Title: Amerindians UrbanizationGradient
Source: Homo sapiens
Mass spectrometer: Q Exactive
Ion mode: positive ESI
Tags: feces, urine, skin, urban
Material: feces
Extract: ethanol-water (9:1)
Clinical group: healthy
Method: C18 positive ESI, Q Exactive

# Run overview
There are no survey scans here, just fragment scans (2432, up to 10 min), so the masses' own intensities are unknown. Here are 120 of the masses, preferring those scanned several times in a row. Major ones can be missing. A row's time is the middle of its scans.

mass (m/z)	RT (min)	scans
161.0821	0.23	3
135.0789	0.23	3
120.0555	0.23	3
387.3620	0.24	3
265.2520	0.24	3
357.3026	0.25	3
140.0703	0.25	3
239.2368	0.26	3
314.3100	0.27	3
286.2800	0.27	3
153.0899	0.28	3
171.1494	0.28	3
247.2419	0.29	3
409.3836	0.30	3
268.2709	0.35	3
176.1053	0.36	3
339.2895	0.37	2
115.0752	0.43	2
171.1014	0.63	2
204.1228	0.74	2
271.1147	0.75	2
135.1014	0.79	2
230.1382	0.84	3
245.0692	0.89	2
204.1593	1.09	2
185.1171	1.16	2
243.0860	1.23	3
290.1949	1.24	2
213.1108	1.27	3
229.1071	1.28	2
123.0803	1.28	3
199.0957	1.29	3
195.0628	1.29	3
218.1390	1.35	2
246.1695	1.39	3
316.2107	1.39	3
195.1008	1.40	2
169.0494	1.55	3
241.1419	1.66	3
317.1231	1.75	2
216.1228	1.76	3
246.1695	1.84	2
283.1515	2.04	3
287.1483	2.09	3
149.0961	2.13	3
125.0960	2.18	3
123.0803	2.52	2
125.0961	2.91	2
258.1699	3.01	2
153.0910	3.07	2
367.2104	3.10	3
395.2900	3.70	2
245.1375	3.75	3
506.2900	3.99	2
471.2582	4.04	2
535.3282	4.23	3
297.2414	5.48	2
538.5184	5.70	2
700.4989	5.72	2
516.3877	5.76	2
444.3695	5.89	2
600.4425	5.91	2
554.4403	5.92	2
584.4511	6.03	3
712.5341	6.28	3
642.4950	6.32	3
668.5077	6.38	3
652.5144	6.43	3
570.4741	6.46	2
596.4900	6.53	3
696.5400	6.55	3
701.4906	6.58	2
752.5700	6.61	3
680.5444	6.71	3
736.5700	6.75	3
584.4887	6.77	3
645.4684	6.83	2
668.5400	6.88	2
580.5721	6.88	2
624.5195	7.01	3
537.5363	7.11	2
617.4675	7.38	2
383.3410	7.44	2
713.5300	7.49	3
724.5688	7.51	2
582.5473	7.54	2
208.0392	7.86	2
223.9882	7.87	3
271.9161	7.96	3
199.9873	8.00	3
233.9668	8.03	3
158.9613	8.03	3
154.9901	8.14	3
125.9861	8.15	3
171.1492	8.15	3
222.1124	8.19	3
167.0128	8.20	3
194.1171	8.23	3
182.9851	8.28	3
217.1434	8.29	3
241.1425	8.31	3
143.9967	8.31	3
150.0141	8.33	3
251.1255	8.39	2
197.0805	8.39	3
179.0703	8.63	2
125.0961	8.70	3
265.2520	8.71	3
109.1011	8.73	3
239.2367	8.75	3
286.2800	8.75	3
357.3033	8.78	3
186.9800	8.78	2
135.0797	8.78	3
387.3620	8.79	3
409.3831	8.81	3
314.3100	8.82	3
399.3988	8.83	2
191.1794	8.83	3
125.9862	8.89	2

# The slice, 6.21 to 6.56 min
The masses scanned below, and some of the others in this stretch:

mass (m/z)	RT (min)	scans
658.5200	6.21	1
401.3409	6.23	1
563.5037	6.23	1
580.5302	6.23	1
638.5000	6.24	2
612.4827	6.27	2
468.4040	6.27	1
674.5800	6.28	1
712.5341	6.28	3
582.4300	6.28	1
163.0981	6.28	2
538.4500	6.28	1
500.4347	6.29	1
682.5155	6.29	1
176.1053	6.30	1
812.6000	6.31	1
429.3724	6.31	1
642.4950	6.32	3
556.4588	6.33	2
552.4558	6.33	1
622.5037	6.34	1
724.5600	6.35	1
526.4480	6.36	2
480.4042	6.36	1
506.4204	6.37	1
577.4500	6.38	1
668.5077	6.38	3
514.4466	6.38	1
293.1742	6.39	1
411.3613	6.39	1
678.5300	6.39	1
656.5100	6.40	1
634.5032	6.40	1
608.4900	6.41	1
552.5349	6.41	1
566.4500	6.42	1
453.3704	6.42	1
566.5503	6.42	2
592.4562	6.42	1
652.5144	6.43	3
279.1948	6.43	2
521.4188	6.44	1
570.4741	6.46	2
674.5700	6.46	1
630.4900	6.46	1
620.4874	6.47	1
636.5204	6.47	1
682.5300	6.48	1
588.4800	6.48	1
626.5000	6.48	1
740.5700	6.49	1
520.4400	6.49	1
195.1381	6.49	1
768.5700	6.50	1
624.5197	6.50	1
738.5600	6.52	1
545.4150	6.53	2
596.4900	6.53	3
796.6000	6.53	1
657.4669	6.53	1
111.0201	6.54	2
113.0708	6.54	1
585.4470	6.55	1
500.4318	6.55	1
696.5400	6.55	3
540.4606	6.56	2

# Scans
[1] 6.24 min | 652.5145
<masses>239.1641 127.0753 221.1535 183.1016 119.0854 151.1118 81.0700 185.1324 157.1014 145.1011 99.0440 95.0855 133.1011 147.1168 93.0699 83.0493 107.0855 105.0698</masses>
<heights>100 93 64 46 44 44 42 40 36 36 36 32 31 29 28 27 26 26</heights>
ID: Best ion formula, uncertain: C38H70NO7+. This scan alone may not settle the call.
Peak assignments: m/z 81.0700 C6H9+; m/z 83.0493 C5H7O+; m/z 93.0699 C7H9+; m/z 95.0855 C7H11+; m/z 99.0440 C5H7O2+; m/z 105.0698 C8H9+; m/z 107.0855 C8H11+; m/z 119.0854 C9H11+; m/z 127.0753 C7H11O2+; m/z 145.1011 C11H13+; m/z 147.1168 C11H15+; m/z 151.1118 C10H15O+; m/z 157.1014 C12H13+; m/z 183.1016 C10H15O3+; m/z 185.1324 C14H17+; m/z 221.1535 C14H21O2+; m/z 239.1641 C14H23O3+

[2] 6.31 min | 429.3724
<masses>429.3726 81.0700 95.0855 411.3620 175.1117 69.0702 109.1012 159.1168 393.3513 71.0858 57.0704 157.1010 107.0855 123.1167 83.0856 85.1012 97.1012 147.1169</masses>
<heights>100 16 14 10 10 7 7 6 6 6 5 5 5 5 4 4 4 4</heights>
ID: Tentatively CCC(CCC(C)C1CCC2C3C(=O)C=C4CC(O)CCC4(C)C3CCC12C)C(C)C or a related isomer (C29H48O2, [M+H]+). Class: Steroids and steroid derivatives.
Structure candidates for C29H48O2 [M+H]+, most likely first: 24% CCC(CCC(C)C1CCC2C3C(=O)C=C4CC(O)CCC4(C)C3CCC12C)C(C)C; 10% 6alpha-hydroxystigmast-4-en-3-one, CCC(CCC(C)C1CCC2C3CC(O)C4=CC(=O)CCC4(C)C3CCC12C)C(C)C; 5% CCC(CCC(C)C1CCC2C3C(C=O)=C4CC(O)CCC4(C)C3CCC12C)C(C)C; 61% something else
Peak assignments: m/z 57.0704 C4H9+; m/z 69.0702 C5H9+; m/z 71.0858 C5H11+; m/z 81.0700 C6H9+; m/z 83.0856 C6H11+; m/z 85.1012 C6H13+; m/z 95.0855 C7H11+; m/z 97.1012 C7H13+; m/z 107.0855 C8H11+; m/z 109.1012 C8H13+; m/z 123.1167 C9H15+; m/z 147.1169 C11H15+; m/z 157.1010 C12H13+; m/z 159.1168 C12H15+; m/z 175.1117 C12H15O+; m/z 393.3513 C29H45+ loss of 2 H2O; m/z 411.3620 C29H47O+ loss of H2O; m/z 429.3726 C29H49O2+ (precursor)

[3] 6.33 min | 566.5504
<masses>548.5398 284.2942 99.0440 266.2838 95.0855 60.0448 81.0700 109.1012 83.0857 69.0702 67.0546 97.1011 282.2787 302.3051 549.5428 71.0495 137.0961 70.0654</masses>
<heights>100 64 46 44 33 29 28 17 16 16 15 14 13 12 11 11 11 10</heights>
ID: Likely formula C36H71NO3 ([M+H]+, ion C36H72NO3+). Class: Sphingolipids.
Peak assignments: m/z 60.0448 C2H6NO+; m/z 67.0546 C5H7+; m/z 69.0702 C5H9+; m/z 70.0654 C4H8N+; m/z 71.0495 C4H7O+; m/z 81.0700 C6H9+; m/z 83.0857 C6H11+; m/z 95.0855 C7H11+; m/z 97.1011 C7H13+; m/z 99.0440 C5H7O2+; m/z 109.1012 C8H13+; m/z 137.0961 C9H13O+; m/z 266.2838 C18H36N+; m/z 282.2787 C18H36NO+; m/z 284.2942 C18H38NO+; m/z 302.3051 C18H40NO2+; m/z 548.5398 C36H70NO2+ loss of H2O

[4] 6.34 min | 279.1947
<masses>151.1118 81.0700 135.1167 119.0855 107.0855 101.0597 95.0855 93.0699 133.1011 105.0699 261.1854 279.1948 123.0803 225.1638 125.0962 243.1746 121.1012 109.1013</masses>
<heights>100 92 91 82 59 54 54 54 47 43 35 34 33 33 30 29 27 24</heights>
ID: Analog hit: FA 18:2;O3 | [M+H-2H2O]+ | delta -14.0157 | -CH2. 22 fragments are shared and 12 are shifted. That gives C17H27O3+. The scaffold is a hypothesis.
Peak assignments: m/z 81.0700 C6H9+; m/z 93.0699 C7H9+; m/z 95.0855 C7H11+; m/z 105.0699 C8H9+; m/z 107.0855 C8H11+; m/z 109.1013 C8H13+; m/z 119.0855 C9H11+; m/z 151.1118 C10H15O+; m/z 225.1638 C17H21+ loss of 3 H2O; m/z 243.1746 C17H23O+ loss of 2 H2O; m/z 261.1854 C17H25O2+ loss of H2O; m/z 279.1948 C17H27O3+ (precursor)

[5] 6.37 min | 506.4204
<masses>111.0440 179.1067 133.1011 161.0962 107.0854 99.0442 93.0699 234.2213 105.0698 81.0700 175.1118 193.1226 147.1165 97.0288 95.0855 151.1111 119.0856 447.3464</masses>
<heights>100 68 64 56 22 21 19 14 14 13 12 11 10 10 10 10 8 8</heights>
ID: Best ion formula, uncertain: C31H56NO4+.
Peak assignments: m/z 81.0700 C6H9+; m/z 93.0699 C7H9+; m/z 95.0855 C7H11+; m/z 97.0288 C5H5O2+; m/z 99.0442 C5H7O2+; m/z 105.0698 C8H9+; m/z 107.0854 C8H11+; m/z 111.0440 C6H7O2+; m/z 119.0856 C9H11+; m/z 147.1165 C11H15+; m/z 151.1111 C10H15O+; m/z 161.0962 C11H13O+; m/z 175.1118 C12H15O+; m/z 179.1067 C11H15O2+; m/z 193.1226 C12H17O2+; m/z 234.2213 C16H28N+; m/z 447.3464 C28H47O4+ loss of C3H9N

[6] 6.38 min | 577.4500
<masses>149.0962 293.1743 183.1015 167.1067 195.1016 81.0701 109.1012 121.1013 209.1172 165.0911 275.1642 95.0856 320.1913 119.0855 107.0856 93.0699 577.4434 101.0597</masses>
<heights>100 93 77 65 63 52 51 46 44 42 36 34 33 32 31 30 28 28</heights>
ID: Small ions: 119.0855 C9H11+, 109.1012 C8H13+, 107.0856 C8H11+, 95.0856 C7H11+, 93.0699 C7H9+, 81.0701 C6H9+. Candidate ion formulas, none certain: C32H65O6S+ 0.09. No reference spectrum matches.

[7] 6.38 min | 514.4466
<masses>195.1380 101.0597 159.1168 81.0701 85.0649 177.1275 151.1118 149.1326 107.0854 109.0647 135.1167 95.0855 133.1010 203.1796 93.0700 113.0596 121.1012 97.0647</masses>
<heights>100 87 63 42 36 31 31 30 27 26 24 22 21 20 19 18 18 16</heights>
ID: Candidate ion formulas, none certain: C30H60NO5+ 0.77. Under C30H60NO5+: fragment formulas: 203.1796 C15H23+, 195.1380 C12H19O2+, 177.1275 C12H17O+, 159.1168 C12H15+, 151.1118 C10H15O+, 149.1326 C11H17+, 113.0596 C6H9O2+, 109.0647 C7H9O+, 107.0854 C8H11+, 101.0597 C5H9O2+, 97.0647 C6H9O+, 95.0855 C7H11+, 93.0700 C7H9+, 85.0649 C5H9O+, 81.0701 C6H9+. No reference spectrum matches.

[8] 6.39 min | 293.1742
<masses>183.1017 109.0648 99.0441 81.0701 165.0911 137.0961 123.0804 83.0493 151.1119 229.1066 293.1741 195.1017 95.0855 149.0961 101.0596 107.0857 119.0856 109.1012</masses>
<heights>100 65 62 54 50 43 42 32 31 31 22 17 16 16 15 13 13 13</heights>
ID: The ion is C17H25O4+.
Peak assignments: m/z 81.0701 C6H9+; m/z 83.0493 C5H7O+; m/z 95.0855 C7H11+; m/z 99.0441 C5H7O2+; m/z 101.0596 C5H9O2+; m/z 107.0857 C8H11+; m/z 109.0648 C7H9O+; m/z 109.1012 C8H13+; m/z 119.0856 C9H11+; m/z 137.0961 C9H13O+; m/z 151.1119 C10H15O+; m/z 165.0911 C10H13O2+; m/z 183.1017 C10H15O3+; m/z 195.1017 C11H15O3+ loss of C6H10O; m/z 293.1741 C17H25O4+ (precursor)

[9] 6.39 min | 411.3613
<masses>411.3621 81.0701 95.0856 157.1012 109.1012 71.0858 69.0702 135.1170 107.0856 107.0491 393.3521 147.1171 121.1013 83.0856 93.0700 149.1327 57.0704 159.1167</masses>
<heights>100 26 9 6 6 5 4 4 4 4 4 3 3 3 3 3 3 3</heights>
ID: Elutes with scan 2, and together they fit one molecule, C29H48O2, as [M+H]+ there and [M+H-H2O]+ here. That would make the ion C29H47O+.
Peak assignments: m/z 57.0704 C4H9+; m/z 69.0702 C5H9+; m/z 71.0858 C5H11+; m/z 81.0701 C6H9+; m/z 83.0856 C6H11+; m/z 93.0700 C7H9+; m/z 95.0856 C7H11+; m/z 107.0491 C7H7O+; m/z 107.0856 C8H11+; m/z 109.1012 C8H13+; m/z 147.1171 C11H15+; m/z 149.1327 C11H17+; m/z 157.1012 C12H13+; m/z 159.1167 C12H15+; m/z 393.3521 C29H45+ loss of H2O; m/z 411.3621 C29H47O+ (precursor)

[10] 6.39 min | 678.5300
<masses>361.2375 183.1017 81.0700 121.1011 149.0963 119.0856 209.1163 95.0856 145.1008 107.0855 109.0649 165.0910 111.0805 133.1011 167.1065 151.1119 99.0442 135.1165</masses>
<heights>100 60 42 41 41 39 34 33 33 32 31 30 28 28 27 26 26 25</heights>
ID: Likely formula C40H68O7 ([M+NH4]+, ion C40H72NO7+).
Peak assignments: m/z 81.0700 C6H9+; m/z 95.0856 C7H11+; m/z 99.0442 C5H7O2+; m/z 107.0855 C8H11+; m/z 109.0649 C7H9O+; m/z 111.0805 C7H11O+; m/z 119.0856 C9H11+; m/z 145.1008 C11H13+; m/z 151.1119 C10H15O+; m/z 165.0910 C10H13O2+; m/z 167.1065 C10H15O2+; m/z 183.1017 C10H15O3+; m/z 209.1163 C12H17O3+; m/z 361.2375 C22H33O4+

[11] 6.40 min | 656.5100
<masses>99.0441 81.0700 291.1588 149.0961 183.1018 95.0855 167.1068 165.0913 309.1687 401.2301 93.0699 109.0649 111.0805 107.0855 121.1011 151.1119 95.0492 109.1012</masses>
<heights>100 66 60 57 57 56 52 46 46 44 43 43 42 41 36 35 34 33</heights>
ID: Tentatively Squamostatin-A, CCCCCCC(O)CCCC(O)C1CCC(C(O)CCC(O)C2CCC(CCCCCCCCCC3=CC(C)OC3=O)O2)O1 or a related isomer (C37H66O8, [M+NH4]+). Class: Fatty Acyls.
Peak assignments: m/z 81.0700 C6H9+; m/z 93.0699 C7H9+; m/z 95.0492 C6H7O+; m/z 95.0855 C7H11+; m/z 99.0441 C5H7O2+; m/z 107.0855 C8H11+; m/z 109.0649 C7H9O+; m/z 109.1012 C8H13+; m/z 111.0805 C7H11O+; m/z 151.1119 C10H15O+; m/z 165.0913 C10H13O2+; m/z 167.1068 C10H15O2+; m/z 183.1018 C10H15O3+; m/z 291.1588 C17H23O4+; m/z 309.1687 C17H25O5+

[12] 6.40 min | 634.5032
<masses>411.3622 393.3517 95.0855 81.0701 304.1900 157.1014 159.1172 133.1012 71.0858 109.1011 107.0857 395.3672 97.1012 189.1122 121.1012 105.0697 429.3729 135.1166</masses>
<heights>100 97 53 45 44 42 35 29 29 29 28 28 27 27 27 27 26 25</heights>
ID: Best ion formula, uncertain: C38H68NO6+.
Peak assignments: m/z 71.0858 C5H11+; m/z 81.0701 C6H9+; m/z 95.0855 C7H11+; m/z 97.1012 C7H13+; m/z 105.0697 C8H9+; m/z 107.0857 C8H11+; m/z 109.1011 C8H13+; m/z 157.1014 C12H13+; m/z 159.1172 C12H15+; m/z 189.1122 C9H17O4+; m/z 304.1900 C18H26NO3+; m/z 395.3672 C29H47+; m/z 411.3622 C29H47O+; m/z 429.3729 C29H49O2+

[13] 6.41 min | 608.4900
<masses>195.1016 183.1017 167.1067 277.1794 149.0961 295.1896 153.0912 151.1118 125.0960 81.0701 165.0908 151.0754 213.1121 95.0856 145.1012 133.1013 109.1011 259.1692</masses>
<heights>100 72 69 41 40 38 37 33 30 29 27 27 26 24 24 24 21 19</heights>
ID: Small ions: 145.1012 C11H13+, 109.1011 C8H13+, 95.0856 C7H11+, 81.0701 C6H9+. Candidate ion formulas, none certain: C36H66NO6+ 0.44. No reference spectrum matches.

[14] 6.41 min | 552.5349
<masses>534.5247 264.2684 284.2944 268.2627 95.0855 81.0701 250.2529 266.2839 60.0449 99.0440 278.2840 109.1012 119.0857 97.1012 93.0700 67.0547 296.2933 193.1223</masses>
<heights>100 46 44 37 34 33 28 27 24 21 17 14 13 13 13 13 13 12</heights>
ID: Level 3: Cer 35:1;O2 | C35H69NO3 | [M+H]+.
Peak assignments: m/z 60.0449 C2H6NO+; m/z 67.0547 C5H7+; m/z 81.0701 C6H9+; m/z 93.0700 C7H9+; m/z 95.0855 C7H11+; m/z 97.1012 C7H13+; m/z 99.0440 C5H7O2+; m/z 109.1012 C8H13+; m/z 119.0857 C9H11+; m/z 193.1223 C12H17O2+; m/z 250.2529 C17H32N+; m/z 264.2684 C18H34N+; m/z 266.2839 C18H36N+; m/z 268.2627 C17H34NO+; m/z 278.2840 C19H36N+; m/z 284.2944 C18H38NO+; m/z 296.2933 C19H38NO+; m/z 534.5247 C35H68NO2+ loss of H2O

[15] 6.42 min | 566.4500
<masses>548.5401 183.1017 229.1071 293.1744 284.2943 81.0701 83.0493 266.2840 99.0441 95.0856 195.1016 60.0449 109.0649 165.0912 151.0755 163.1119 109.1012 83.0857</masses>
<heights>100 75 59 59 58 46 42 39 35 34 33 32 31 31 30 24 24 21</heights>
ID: Small ions: 109.1012 C8H13+, 95.0856 C7H11+, 83.0857 C6H11+, 81.0701 C6H9+, 60.0449 C2H6NO+. No formula scored well. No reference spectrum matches.

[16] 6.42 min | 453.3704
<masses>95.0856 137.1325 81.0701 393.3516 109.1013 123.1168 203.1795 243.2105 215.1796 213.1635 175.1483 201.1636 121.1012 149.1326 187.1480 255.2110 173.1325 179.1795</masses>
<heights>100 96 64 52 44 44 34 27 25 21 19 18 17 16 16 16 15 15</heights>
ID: The ion is C31H49O2+.
Peak assignments: m/z 81.0701 C6H9+; m/z 95.0856 C7H11+; m/z 109.1013 C8H13+; m/z 123.1168 C9H15+; m/z 137.1325 C10H17+; m/z 149.1326 C11H17+; m/z 173.1325 C13H17+; m/z 175.1483 C13H19+; m/z 179.1795 C13H23+; m/z 187.1480 C14H19+; m/z 201.1636 C15H21+; m/z 203.1795 C15H23+; m/z 213.1635 C16H21+; m/z 215.1796 C16H23+; m/z 243.2105 C18H27+; m/z 255.2110 C19H27+; m/z 393.3516 C29H45+ loss of C2H4O2

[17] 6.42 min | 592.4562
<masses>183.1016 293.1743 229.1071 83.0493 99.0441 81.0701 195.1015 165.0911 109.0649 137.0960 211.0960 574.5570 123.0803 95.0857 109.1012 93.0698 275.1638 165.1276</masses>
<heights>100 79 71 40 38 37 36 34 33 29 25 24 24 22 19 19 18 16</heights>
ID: Best ion formula, uncertain: C35H62NO6+.
Peak assignments: m/z 81.0701 C6H9+; m/z 83.0493 C5H7O+; m/z 93.0698 C7H9+; m/z 95.0857 C7H11+; m/z 99.0441 C5H7O2+; m/z 109.0649 C7H9O+; m/z 109.1012 C8H13+; m/z 137.0960 C9H13O+; m/z 165.0911 C10H13O2+; m/z 165.1276 C11H17O+; m/z 183.1016 C10H15O3+; m/z 195.1015 C11H15O3+; m/z 211.0960 C11H15O4+; m/z 229.1071 C11H17O5+; m/z 275.1638 C17H23O3+; m/z 293.1743 C17H25O4+

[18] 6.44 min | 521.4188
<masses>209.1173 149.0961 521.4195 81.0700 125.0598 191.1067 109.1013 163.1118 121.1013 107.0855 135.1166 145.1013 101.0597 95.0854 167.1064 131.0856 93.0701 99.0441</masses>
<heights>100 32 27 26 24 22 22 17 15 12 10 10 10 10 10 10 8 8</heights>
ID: Candidate ion formulas, none certain: C32H57O5+ 0.79. Under C32H57O5+: assigned product ions: 209.1173 C12H17O3+, 191.1067 C12H15O2+, 167.1064 C10H15O2+, 163.1118 C11H15O+, 145.1013 C11H13+, 131.0856 C10H11+, 125.0598 C7H9O2+, 109.1013 C8H13+, 107.0855 C8H11+, 101.0597 C5H9O2+, 99.0441 C5H7O2+, 95.0854 C7H11+, 93.0701 C7H9+, 81.0700 C6H9+. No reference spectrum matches.

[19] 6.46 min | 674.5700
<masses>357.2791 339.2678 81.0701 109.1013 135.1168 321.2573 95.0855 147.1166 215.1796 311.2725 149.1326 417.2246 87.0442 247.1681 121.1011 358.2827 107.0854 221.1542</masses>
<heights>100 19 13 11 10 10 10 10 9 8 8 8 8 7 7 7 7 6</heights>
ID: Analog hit: *OC1CCC2(C)C(CCC3C2CC(=O)C2(C)C(C(C)CCC(=O)O)CCC32)C1 with * = one 18:1 acyl chain | [M+NH4]+ | delta +2.0157 | +H2. 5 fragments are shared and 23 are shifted. That gives C42H72O5 ([M+NH4]+). The scaffold is a hypothesis.
Peak assignments: m/z 81.0701 C6H9+; m/z 95.0855 C7H11+; m/z 107.0854 C8H11+; m/z 109.1013 C8H13+; m/z 147.1166 C11H15+; m/z 149.1326 C11H17+; m/z 215.1796 C16H23+; m/z 247.1681 C16H23O2+; m/z 311.2725 C23H35+; m/z 321.2573 C24H33+; m/z 339.2678 C24H35O+; m/z 357.2791 C24H37O2+

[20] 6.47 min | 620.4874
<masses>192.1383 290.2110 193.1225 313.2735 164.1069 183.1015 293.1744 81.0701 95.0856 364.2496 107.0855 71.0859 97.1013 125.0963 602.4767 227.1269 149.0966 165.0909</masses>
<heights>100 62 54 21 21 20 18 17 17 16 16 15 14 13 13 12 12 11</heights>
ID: Best ion formula, uncertain: C37H66NO6+.
Peak assignments: m/z 71.0859 C5H11+; m/z 81.0701 C6H9+; m/z 95.0856 C7H11+; m/z 97.1013 C7H13+; m/z 107.0855 C8H11+; m/z 164.1069 C10H14NO+; m/z 165.0909 C10H13O2+; m/z 183.1015 C10H15O3+; m/z 192.1383 C12H18NO+; m/z 193.1225 C12H17O2+; m/z 227.1269 C12H19O4+; m/z 290.2110 C18H28NO2+; m/z 293.1744 C17H25O4+; m/z 313.2735 C19H37O3+; m/z 364.2496 C21H34NO4+; m/z 602.4767 C37H64NO5+ loss of H2O

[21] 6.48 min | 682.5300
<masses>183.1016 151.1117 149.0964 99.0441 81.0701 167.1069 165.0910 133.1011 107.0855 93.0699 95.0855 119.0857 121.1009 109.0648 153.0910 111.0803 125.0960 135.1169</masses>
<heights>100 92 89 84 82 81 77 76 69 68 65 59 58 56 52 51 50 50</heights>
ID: Small ions: 119.0857 C9H11+, 107.0855 C8H11+, 95.0855 C7H11+, 93.0699 C7H9+, 81.0701 C6H9+. No formula scored well. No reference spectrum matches.

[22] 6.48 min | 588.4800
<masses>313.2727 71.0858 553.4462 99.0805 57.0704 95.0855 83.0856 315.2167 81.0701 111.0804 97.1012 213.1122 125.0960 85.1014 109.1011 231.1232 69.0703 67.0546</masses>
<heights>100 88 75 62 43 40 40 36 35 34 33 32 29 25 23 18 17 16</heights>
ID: Mass differences fit H2O + NH3 to 553.4462. Small ions: 109.1011 C8H13+, 97.1012 C7H13+, 95.0855 C7H11+, 85.1014 C6H13+, 83.0856 C6H11+, 81.0701 C6H9+, 71.0858 C5H11+, 69.0703 C5H9+, 67.0546 C5H7+, 57.0704 C4H9+. Candidate ion formulas, none certain: C33H66NO7+ 0.36. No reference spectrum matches.

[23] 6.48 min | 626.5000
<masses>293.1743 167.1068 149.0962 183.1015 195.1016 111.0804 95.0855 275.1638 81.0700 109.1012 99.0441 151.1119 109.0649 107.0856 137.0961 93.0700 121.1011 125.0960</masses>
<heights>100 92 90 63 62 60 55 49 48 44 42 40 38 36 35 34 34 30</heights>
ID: Best ion formula, uncertain: C36H68NO7+.
Peak assignments: m/z 81.0700 C6H9+; m/z 93.0700 C7H9+; m/z 95.0855 C7H11+; m/z 99.0441 C5H7O2+; m/z 107.0856 C8H11+; m/z 109.0649 C7H9O+; m/z 109.1012 C8H13+; m/z 111.0804 C7H11O+; m/z 137.0961 C9H13O+; m/z 151.1119 C10H15O+; m/z 167.1068 C10H15O2+; m/z 183.1015 C10H15O3+; m/z 195.1016 C11H15O3+; m/z 275.1638 C17H23O3+; m/z 293.1743 C17H25O4+

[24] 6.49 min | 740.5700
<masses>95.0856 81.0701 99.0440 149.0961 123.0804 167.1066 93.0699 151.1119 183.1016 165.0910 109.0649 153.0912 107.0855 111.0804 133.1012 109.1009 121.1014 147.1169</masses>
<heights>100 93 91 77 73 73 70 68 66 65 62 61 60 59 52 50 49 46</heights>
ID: Small ions: 147.1169 C11H15+, 109.1009 C8H13+, 107.0855 C8H11+, 95.0856 C7H11+, 93.0699 C7H9+, 81.0701 C6H9+. Candidate ion formulas, none certain: C42H78NO9+ 0.20. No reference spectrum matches.

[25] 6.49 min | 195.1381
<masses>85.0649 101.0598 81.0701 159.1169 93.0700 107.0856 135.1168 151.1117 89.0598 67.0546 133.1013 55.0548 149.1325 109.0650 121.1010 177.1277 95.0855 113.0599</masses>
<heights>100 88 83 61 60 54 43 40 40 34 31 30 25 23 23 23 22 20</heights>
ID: The ion is C12H19O2+.
Peak assignments: m/z 55.0548 C4H7+; m/z 67.0546 C5H7+; m/z 81.0701 C6H9+; m/z 85.0649 C5H9O+; m/z 93.0700 C7H9+; m/z 95.0855 C7H11+; m/z 101.0598 C5H9O2+ loss of C7H10; m/z 107.0856 C8H11+ loss of C4H8O2; m/z 109.0650 C7H9O+ loss of C5H10O; m/z 113.0599 C6H9O2+ loss of C6H10; m/z 149.1325 C11H17+ loss of CH2O2; m/z 151.1117 C10H15O+ loss of C2H4O; m/z 159.1169 C12H15+ loss of 2 H2O; m/z 177.1277 C12H17O+ loss of H2O

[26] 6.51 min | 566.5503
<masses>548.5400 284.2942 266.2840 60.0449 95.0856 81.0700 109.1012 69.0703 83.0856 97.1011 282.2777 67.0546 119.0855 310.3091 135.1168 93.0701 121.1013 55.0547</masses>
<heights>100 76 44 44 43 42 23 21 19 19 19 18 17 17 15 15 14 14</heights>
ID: Likely formula C36H71NO3 ([M+H]+, ion C36H72NO3+). Class: Sphingolipids.
Peak assignments: m/z 55.0547 C4H7+; m/z 60.0449 C2H6NO+; m/z 67.0546 C5H7+; m/z 69.0703 C5H9+; m/z 81.0700 C6H9+; m/z 83.0856 C6H11+; m/z 93.0701 C7H9+; m/z 95.0856 C7H11+; m/z 97.1011 C7H13+; m/z 109.1012 C8H13+; m/z 119.0855 C9H11+; m/z 266.2840 C18H36N+; m/z 282.2777 C18H36NO+; m/z 284.2942 C18H38NO+; m/z 310.3091 C20H40NO+; m/z 548.5400 C36H70NO2+ loss of H2O

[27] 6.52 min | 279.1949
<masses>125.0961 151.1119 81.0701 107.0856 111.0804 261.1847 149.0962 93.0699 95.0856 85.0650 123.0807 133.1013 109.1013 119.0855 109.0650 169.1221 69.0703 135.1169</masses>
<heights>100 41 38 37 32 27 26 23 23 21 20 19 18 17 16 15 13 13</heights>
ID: The ion is C17H27O3+.
Peak assignments: m/z 69.0703 C5H9+; m/z 81.0701 C6H9+; m/z 85.0650 C5H9O+; m/z 93.0699 C7H9+; m/z 95.0856 C7H11+; m/z 107.0856 C8H11+; m/z 109.0650 C7H9O+; m/z 109.1013 C8H13+; m/z 111.0804 C7H11O+; m/z 119.0855 C9H11+; m/z 151.1119 C10H15O+; m/z 169.1221 C10H17O2+; m/z 261.1847 C17H25O2+ loss of H2O

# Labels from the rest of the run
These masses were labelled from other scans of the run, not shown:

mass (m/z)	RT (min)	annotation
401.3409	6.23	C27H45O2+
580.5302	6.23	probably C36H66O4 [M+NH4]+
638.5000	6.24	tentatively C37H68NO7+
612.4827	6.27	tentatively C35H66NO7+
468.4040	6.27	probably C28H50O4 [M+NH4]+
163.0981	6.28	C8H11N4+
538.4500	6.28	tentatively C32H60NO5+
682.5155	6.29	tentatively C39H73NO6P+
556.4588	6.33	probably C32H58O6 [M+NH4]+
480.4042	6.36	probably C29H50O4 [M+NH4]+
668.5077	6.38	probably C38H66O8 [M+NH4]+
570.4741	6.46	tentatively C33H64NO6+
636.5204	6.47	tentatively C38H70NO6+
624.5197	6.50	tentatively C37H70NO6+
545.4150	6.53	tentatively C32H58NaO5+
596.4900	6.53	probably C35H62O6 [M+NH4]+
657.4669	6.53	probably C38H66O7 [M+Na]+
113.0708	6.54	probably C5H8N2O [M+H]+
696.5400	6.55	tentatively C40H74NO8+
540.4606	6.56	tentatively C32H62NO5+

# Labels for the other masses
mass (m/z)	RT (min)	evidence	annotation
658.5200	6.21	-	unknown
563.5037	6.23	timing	probably [M+H]+ of the molecule that gives 580.5302 (C36H66O4)
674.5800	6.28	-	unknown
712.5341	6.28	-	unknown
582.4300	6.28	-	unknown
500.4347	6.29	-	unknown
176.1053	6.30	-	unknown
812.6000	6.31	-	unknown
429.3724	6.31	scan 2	tentatively CCC(CCC(C)C1CCC2C3C(=O)C=C4CC(O)CCC4(C)C3CCC12C)C(C)C or an isomer, C29H48O2 [M+H]+
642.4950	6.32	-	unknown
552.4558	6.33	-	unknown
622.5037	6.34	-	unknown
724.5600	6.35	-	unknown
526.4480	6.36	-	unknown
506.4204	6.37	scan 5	tentatively C31H56NO4+
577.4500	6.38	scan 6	unknown
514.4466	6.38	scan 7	unknown
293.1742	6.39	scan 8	C17H25O4+
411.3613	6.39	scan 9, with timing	probably [M+H-H2O]+ of the molecule that gives 429.3724 (C29H48O2)
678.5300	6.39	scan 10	probably C40H68O7 [M+NH4]+
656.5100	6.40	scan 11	tentatively Squamostatin-A or an isomer, C37H66O8 [M+NH4]+
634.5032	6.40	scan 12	tentatively C38H68NO6+
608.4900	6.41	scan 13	unknown
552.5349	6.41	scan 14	Cer 35:1;O2, C35H69NO3 [M+H]+
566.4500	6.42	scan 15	unknown
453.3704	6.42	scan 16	C31H49O2+
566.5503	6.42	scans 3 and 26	probably C36H71NO3 [M+H]+
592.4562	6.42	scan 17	tentatively C35H62NO6+
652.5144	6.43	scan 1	tentatively C38H70NO7+
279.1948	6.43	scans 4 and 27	C17H27O3+
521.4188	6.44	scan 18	unknown
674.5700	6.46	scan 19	probably C42H72O5 [M+NH4]+
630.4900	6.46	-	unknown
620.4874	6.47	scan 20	tentatively C37H66NO6+
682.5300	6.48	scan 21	unknown
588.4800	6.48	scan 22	unknown
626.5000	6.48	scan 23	tentatively C36H68NO7+
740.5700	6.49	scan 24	unknown
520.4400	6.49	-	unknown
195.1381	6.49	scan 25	C12H19O2+
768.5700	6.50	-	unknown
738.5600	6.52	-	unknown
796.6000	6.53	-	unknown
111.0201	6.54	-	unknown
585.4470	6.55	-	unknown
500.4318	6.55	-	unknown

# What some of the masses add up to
- At 6.23 min, 2 masses probably come from one molecule, C36H66O4: 580.5302 [M+NH4]+ and 563.5037 [M+H]+.
- At 6.31 min, 2 masses probably come from one molecule, tentatively CCC(CCC(C)C1CCC2C3C(=O)C=C4CC(O)CCC4(C)C3CCC12C)C(C)C or an isomer (C29H48O2): 429.3724 [M+H]+ and 411.3613 [M+H-H2O]+.